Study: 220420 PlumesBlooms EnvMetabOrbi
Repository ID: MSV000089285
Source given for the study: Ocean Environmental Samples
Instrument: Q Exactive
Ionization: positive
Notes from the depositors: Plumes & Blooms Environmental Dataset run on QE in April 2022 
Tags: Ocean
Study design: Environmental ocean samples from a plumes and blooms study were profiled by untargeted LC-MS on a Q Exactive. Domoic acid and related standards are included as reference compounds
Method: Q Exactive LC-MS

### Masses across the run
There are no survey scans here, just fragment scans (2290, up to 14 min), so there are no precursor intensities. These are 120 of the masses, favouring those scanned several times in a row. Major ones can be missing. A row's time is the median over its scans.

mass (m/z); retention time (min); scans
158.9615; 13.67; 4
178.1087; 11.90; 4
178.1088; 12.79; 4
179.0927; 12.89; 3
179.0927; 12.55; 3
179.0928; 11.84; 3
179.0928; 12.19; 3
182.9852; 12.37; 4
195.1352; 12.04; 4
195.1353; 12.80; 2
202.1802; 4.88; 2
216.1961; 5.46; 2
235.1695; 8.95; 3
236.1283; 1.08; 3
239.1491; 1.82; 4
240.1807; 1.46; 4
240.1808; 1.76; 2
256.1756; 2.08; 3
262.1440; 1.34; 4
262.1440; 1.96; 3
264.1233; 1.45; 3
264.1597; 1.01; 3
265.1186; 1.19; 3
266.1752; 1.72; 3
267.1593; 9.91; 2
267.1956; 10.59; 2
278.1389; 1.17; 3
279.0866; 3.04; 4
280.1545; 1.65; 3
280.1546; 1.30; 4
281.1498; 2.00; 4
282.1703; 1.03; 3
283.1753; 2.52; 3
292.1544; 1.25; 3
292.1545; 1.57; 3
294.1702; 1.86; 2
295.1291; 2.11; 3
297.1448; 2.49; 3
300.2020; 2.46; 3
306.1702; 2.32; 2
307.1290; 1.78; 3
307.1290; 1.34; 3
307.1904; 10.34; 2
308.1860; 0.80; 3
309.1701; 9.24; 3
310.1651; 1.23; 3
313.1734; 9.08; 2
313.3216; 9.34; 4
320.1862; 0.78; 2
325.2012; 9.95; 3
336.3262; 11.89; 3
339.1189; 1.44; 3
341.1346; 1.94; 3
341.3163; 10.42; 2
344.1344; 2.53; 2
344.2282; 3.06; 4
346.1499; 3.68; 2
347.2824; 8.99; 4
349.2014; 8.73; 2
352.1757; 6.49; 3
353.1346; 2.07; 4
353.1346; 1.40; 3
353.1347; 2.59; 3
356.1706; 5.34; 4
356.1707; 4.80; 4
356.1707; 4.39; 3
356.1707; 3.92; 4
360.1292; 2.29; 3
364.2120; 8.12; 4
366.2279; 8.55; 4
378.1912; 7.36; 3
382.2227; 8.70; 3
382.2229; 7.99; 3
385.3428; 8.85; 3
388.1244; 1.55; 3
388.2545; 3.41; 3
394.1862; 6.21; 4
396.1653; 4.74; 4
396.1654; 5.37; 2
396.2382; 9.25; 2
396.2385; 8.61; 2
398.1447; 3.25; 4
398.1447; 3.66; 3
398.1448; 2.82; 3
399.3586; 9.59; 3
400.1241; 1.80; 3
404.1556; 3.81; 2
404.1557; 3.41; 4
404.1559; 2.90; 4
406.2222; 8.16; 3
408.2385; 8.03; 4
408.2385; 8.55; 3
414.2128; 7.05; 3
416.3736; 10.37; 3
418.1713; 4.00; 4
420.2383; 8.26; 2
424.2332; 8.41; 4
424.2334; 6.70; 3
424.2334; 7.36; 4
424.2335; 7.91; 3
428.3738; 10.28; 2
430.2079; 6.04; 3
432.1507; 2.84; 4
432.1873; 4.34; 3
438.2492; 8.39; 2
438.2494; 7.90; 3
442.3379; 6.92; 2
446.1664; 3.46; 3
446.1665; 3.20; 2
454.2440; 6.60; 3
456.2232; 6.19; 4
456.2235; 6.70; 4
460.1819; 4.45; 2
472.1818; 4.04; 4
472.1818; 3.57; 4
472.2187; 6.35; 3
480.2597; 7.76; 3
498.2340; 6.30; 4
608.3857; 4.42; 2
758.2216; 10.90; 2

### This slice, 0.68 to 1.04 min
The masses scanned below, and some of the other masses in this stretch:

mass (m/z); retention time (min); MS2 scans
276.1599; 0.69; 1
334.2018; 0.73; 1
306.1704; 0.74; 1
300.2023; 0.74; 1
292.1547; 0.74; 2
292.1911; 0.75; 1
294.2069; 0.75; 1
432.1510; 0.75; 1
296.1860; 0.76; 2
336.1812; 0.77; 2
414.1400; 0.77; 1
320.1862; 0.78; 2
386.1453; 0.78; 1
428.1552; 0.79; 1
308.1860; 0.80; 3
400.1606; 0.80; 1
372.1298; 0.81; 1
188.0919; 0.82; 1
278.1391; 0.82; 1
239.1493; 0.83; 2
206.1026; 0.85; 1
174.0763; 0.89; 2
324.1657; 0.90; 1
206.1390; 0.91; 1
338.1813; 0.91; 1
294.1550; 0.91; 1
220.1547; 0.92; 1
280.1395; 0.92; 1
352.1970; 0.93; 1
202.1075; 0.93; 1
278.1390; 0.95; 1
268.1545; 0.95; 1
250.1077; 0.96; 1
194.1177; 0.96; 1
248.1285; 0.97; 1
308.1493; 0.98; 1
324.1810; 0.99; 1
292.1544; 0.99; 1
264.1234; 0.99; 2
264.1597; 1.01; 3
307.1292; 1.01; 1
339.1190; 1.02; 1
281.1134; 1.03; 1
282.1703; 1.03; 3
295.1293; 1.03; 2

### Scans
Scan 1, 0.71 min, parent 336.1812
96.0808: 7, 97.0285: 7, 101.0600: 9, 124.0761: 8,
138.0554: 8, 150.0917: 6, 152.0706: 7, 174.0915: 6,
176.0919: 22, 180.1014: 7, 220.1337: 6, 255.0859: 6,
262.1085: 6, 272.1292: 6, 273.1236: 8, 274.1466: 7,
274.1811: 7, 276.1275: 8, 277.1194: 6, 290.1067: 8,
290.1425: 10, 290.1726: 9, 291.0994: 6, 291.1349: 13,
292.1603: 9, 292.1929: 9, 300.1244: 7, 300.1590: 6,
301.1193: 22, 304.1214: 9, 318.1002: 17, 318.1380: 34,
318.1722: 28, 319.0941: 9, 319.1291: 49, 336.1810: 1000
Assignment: Best ion formula, uncertain: C18H26NO5+. This scan alone may not settle the call.

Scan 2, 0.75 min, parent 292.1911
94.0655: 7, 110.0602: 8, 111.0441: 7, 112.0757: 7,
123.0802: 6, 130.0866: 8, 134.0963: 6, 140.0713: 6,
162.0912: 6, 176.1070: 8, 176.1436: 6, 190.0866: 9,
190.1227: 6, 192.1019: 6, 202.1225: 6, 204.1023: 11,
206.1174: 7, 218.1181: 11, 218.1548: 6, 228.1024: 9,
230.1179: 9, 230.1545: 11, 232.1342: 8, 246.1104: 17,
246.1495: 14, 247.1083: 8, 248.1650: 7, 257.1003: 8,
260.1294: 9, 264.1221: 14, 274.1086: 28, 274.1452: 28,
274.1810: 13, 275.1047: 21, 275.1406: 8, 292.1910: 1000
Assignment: Losses from the precursor: H2O to 274.1810, C2H6O to 246.1495. Assigned product ions: 274.1810 C17H24NO2+, 246.1495 C15H20NO2+, 230.1545 C15H20NO+, 230.1179 C14H16NO2+, 218.1181 C13H16NO2+, 204.1023 C12H14NO2+. Best ion formula, uncertain: C17H26NO3+. Estimated probability 0.54.

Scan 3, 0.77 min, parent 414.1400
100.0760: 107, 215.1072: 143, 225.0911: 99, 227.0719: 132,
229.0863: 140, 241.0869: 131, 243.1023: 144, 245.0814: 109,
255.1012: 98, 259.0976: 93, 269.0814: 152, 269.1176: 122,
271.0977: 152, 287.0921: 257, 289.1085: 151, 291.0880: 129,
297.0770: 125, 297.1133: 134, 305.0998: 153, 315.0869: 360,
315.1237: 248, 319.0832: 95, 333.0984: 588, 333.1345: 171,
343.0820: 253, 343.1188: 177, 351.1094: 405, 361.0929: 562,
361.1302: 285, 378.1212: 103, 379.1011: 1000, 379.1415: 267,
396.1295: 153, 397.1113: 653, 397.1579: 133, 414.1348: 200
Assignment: Losses from the precursor: H2O to 396.1295. Assigned ions: 361.0929 C18H17O8+, 343.0820 C18H15O7+, 315.0869 C17H15O6+, 287.0921 C16H15O5+. C18H24NO10+; most likely C18H20O10 as [M+NH4]+. No structure assigned.

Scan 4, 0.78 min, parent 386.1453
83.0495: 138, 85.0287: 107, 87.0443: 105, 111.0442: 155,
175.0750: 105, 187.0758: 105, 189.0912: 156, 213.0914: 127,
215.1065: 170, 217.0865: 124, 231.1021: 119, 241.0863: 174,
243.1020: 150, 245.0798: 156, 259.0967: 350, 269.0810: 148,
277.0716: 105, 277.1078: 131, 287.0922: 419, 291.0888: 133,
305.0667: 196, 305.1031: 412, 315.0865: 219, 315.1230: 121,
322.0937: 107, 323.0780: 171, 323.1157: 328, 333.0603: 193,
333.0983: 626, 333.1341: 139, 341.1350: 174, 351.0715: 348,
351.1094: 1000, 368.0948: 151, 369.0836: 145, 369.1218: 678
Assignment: Losses from the precursor: H2O + NH3 to 351.1094. Fragments with one fitting formula: 111.0442 C6H7O2+, 87.0443 C4H7O2+, 85.0287 C4H5O2+, 83.0495 C5H7O+. No confident formula. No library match.

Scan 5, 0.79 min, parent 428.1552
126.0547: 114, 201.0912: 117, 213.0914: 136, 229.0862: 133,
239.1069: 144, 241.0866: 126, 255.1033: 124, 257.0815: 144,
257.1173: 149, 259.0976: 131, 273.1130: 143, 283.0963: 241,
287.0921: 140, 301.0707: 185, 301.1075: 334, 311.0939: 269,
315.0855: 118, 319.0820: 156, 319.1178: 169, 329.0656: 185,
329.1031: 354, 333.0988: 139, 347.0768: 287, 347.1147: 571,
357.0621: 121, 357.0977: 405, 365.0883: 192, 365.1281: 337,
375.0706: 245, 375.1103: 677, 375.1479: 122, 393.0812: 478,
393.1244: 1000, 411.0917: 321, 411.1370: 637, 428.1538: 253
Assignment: Assigned product ions: 365.0883 C17H17O9+, 357.0977 C19H17O7+, 347.0768 C17H15O8+, 329.1031 C18H17O6+, 301.1075 C17H17O5+, 283.0963 C17H15O4+. C19H26NO10+; most likely C19H22O10 as [M+NH4]+. No structure assigned.

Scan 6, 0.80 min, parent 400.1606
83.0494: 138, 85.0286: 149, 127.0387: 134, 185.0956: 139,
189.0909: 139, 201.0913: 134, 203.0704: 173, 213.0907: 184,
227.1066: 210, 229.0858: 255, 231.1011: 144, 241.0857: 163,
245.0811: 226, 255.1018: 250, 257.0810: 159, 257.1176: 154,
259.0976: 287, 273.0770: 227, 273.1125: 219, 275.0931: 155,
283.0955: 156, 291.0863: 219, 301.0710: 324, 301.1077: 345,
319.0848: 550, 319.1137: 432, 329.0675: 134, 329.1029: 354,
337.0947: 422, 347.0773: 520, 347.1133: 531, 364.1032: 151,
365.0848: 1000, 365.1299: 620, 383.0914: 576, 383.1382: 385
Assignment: Fragments with one fitting formula: 127.0387 C6H7O3+, 85.0286 C4H5O2+, 83.0494 C5H7O+. No confident formula. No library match.

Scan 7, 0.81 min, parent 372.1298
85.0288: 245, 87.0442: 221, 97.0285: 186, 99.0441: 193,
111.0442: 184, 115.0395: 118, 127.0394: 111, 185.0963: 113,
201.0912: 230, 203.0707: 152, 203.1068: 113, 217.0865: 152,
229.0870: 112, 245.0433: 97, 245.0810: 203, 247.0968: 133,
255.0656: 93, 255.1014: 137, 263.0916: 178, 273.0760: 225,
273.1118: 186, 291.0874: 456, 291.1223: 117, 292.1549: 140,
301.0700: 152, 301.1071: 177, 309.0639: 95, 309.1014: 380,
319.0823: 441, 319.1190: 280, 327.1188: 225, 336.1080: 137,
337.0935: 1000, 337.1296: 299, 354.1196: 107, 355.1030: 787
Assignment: Losses from the precursor: NH3 to 355.1030, H2O to 354.1196, H2O + NH3 to 337.0935, 2 H2O to 336.1080. Composition C16H22NO9+; not identified further. Estimated probability 1.00.

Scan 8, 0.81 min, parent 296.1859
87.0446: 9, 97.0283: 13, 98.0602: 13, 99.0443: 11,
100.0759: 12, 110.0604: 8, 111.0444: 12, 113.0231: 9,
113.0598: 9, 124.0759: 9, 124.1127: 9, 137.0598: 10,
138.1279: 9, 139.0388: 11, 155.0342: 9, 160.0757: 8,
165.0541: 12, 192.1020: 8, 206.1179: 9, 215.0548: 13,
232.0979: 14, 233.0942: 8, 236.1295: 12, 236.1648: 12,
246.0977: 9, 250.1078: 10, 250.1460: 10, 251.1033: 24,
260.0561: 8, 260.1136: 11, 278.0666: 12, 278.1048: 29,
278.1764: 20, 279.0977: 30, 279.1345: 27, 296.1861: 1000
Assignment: Losses from the precursor: H2O to 278.1764, C2H4O2 to 236.1648. Assigned ions: 278.1764 C16H24NO3+, 111.0444 C6H7O2+, 98.0602 C5H8NO+, 97.0283 C5H5O2+. Best ion formula, uncertain: C16H26NO4+. Estimated probability 0.69.

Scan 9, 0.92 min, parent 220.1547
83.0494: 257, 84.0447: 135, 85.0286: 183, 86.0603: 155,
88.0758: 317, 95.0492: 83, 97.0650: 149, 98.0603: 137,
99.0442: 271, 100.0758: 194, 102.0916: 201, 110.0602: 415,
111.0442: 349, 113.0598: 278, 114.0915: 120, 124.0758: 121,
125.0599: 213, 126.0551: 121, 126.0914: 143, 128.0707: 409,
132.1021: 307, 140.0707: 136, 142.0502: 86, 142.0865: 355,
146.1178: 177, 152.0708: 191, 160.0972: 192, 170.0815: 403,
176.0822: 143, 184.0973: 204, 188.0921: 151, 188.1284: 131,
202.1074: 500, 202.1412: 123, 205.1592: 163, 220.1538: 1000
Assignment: Losses from the precursor: CH4O to 188.1284. Assigned product ions: 142.0865 C7H12NO2+, 110.0602 C6H8NO+. C10H22NO4+; most likely C10H21NO4 as [M+H]+. No structure assigned. Estimated probability 0.78.

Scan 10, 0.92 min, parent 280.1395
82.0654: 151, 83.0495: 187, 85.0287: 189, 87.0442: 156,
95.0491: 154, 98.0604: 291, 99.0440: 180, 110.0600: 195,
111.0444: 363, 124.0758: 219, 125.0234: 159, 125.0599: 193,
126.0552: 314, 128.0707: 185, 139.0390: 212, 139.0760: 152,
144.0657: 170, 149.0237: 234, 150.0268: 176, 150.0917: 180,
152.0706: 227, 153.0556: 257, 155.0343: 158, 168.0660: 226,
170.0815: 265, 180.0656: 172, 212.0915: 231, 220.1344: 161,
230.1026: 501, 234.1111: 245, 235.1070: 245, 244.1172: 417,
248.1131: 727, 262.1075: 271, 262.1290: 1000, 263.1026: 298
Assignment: Losses from the precursor: H2O to 262.1290, CH4O to 248.1131. Fragments: 262.1290 C11H20NO6+, 248.1131 C10H18NO6+, 230.1026 C10H16NO5+, 126.0552 C6H8NO2+, 111.0444 C6H7O2+, 98.0604 C5H8NO+. C11H22NO7+; most likely C11H21NO7 as [M+H]+. No structure assigned. Estimated probability 0.80.

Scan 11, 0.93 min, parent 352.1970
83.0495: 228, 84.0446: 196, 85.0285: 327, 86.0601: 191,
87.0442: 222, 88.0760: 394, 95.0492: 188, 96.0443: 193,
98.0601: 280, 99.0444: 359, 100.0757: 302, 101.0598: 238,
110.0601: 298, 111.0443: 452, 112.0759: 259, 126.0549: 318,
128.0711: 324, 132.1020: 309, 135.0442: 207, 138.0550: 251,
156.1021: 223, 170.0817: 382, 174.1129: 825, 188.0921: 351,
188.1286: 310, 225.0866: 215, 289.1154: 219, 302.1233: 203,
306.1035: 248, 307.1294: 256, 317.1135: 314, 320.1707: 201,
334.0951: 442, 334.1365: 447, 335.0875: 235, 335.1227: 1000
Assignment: Losses from the precursor: CH4O to 320.1707. C15H30NO8+; most likely C15H29NO8 as [M+H]+. No structure assigned. Estimated probability 0.91. Class: Organooxygen compounds. This scan alone may not settle the call.

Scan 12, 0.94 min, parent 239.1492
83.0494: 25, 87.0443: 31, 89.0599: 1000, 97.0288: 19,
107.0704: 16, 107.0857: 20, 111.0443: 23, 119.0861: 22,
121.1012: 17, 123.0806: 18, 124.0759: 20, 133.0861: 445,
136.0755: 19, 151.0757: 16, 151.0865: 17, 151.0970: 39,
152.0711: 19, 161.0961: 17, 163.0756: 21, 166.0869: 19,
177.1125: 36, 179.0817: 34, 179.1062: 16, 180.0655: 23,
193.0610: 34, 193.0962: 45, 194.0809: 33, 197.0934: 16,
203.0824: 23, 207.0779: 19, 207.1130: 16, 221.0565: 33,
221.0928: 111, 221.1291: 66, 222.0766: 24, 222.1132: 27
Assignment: Tentative formulas, best first: C10H23O6+ 0.68. The first would be C10H22O6 as [M+H]+. Assuming C10H23O6+: fragments: 133.0861 C6H13O3+, 89.0599 C4H9O2+. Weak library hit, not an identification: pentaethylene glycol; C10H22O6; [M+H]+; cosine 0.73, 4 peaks.

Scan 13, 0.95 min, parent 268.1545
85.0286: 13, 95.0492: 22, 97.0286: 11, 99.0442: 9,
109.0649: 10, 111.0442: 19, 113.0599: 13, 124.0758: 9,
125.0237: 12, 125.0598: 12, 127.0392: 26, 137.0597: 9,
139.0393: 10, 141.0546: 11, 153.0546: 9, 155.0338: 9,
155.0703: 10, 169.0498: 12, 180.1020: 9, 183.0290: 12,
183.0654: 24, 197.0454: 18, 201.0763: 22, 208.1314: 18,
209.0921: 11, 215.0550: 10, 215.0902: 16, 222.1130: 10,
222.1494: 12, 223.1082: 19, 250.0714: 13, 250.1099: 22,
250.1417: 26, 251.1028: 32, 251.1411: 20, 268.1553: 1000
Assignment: Losses from the precursor: CH2O2 to 222.1494, C2H6O to 222.1130. Best ion formula, uncertain: C14H22NO4+. This scan alone may not settle the call. Estimated probability 0.82.

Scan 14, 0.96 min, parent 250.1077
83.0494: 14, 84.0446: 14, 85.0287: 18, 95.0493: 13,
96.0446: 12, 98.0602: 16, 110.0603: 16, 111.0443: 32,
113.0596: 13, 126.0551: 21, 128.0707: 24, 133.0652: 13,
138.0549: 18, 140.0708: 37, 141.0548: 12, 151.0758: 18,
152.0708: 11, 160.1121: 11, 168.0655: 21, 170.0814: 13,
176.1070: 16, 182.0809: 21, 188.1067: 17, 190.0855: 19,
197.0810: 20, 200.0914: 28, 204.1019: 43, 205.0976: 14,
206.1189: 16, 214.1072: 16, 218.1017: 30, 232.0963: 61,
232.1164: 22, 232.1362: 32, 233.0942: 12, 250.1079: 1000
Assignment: Losses from the precursor: H2O to 232.0963, CO2 to 206.1189, CH2O2 to 204.1019, C2H2O3 to 176.1070. Fragment formulas: 232.0963 C13H14NO3+, 204.1019 C12H14NO2+, 140.0708 C7H10NO2+, 111.0443 C6H7O2+. Best ion formula, uncertain: C13H16NO4+. Estimated probability 0.88.

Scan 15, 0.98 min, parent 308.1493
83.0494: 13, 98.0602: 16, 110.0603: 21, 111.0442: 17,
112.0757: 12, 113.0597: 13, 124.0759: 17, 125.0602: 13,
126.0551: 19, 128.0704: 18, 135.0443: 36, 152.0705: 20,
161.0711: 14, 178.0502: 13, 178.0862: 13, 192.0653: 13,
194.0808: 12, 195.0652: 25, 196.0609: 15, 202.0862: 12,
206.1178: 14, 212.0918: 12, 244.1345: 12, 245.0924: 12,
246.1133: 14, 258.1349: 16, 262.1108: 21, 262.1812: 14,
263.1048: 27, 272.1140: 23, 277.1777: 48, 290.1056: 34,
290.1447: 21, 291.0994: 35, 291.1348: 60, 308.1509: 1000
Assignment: Losses from the precursor: CH2O2 + H2O to 244.1345. Best ion formula, uncertain: C16H22NO5+. The call may need more than this one scan. Estimated probability 0.75.

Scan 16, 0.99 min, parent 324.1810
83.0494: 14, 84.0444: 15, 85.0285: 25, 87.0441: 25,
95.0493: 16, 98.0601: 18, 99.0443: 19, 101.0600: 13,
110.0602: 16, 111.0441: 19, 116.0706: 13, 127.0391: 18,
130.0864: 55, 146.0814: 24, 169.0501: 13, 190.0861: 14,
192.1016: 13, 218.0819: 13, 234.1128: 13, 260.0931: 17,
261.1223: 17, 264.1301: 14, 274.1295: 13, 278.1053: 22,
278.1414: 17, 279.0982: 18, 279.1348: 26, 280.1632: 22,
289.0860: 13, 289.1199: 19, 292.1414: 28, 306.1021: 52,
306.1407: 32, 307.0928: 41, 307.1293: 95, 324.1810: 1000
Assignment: Best ion formula, uncertain: C17H26NO5+. Another ion of the same compound would help confirm this.

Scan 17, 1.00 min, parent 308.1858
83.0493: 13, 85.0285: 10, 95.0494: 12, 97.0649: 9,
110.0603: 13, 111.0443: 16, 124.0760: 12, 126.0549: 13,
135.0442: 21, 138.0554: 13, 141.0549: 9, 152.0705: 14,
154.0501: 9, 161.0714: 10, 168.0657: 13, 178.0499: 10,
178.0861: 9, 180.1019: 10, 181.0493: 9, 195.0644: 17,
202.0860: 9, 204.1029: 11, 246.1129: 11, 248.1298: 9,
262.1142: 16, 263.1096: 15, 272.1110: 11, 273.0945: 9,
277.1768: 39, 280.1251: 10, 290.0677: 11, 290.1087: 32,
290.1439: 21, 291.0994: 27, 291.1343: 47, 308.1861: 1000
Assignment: Peaks explained: 168.0657 C8H10NO3+, 152.0705 C8H10NO2+, 135.0442 C8H7O2+, 111.0443 C6H7O2+. Best ion formula, uncertain: C17H26NO4+. Estimated probability 0.66.

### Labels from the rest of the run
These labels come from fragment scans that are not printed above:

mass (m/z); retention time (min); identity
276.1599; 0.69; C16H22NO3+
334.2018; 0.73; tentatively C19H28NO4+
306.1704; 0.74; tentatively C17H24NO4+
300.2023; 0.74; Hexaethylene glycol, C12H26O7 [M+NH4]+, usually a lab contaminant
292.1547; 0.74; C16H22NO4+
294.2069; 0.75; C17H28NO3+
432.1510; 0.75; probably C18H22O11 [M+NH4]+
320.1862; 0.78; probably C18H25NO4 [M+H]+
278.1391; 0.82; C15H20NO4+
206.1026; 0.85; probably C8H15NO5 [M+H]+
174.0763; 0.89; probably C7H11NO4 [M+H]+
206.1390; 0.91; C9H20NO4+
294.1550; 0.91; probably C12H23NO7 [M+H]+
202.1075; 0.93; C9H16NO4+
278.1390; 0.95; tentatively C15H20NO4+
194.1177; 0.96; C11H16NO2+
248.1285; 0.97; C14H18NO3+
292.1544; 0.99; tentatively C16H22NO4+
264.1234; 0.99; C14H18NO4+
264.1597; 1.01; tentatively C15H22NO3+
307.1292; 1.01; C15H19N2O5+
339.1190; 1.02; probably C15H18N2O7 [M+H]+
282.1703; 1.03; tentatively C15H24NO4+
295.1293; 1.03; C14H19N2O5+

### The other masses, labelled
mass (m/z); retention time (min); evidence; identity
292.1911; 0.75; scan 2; tentatively C17H26NO3+
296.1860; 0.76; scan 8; tentatively C16H26NO4+
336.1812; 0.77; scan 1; tentatively C18H26NO5+
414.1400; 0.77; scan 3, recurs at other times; probably C18H20O10 [M+NH4]+ (perhaps background, or a peak's tail)
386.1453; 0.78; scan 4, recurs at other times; unknown (perhaps background, or a peak's tail)
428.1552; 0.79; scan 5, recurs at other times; probably C19H22O10 [M+NH4]+ (perhaps background, or a peak's tail)
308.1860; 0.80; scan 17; tentatively C17H26NO4+
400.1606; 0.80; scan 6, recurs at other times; unknown (perhaps background, or a peak's tail)
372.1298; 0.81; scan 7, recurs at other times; C16H22NO9+ (perhaps background, or a peak's tail)
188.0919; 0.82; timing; probably [M+H-H2O]+ of the molecule that gives 206.1026 (C8H15NO5)
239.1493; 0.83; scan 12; unknown
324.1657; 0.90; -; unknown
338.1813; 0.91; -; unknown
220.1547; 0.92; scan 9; probably C10H21NO4 [M+H]+
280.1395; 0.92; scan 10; probably C11H21NO7 [M+H]+
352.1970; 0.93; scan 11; probably C15H29NO8 [M+H]+
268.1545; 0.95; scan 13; tentatively C14H22NO4+
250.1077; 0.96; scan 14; tentatively C13H16NO4+
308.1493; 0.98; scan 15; tentatively C16H22NO5+
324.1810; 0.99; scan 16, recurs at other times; tentatively C17H26NO5+ (perhaps background, or a peak's tail)
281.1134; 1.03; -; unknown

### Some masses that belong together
- At 0.85 min, 2 masses probably come from one molecule, C8H15NO5: 206.1026 [M+H]+ and 188.0919 [M+H-H2O]+.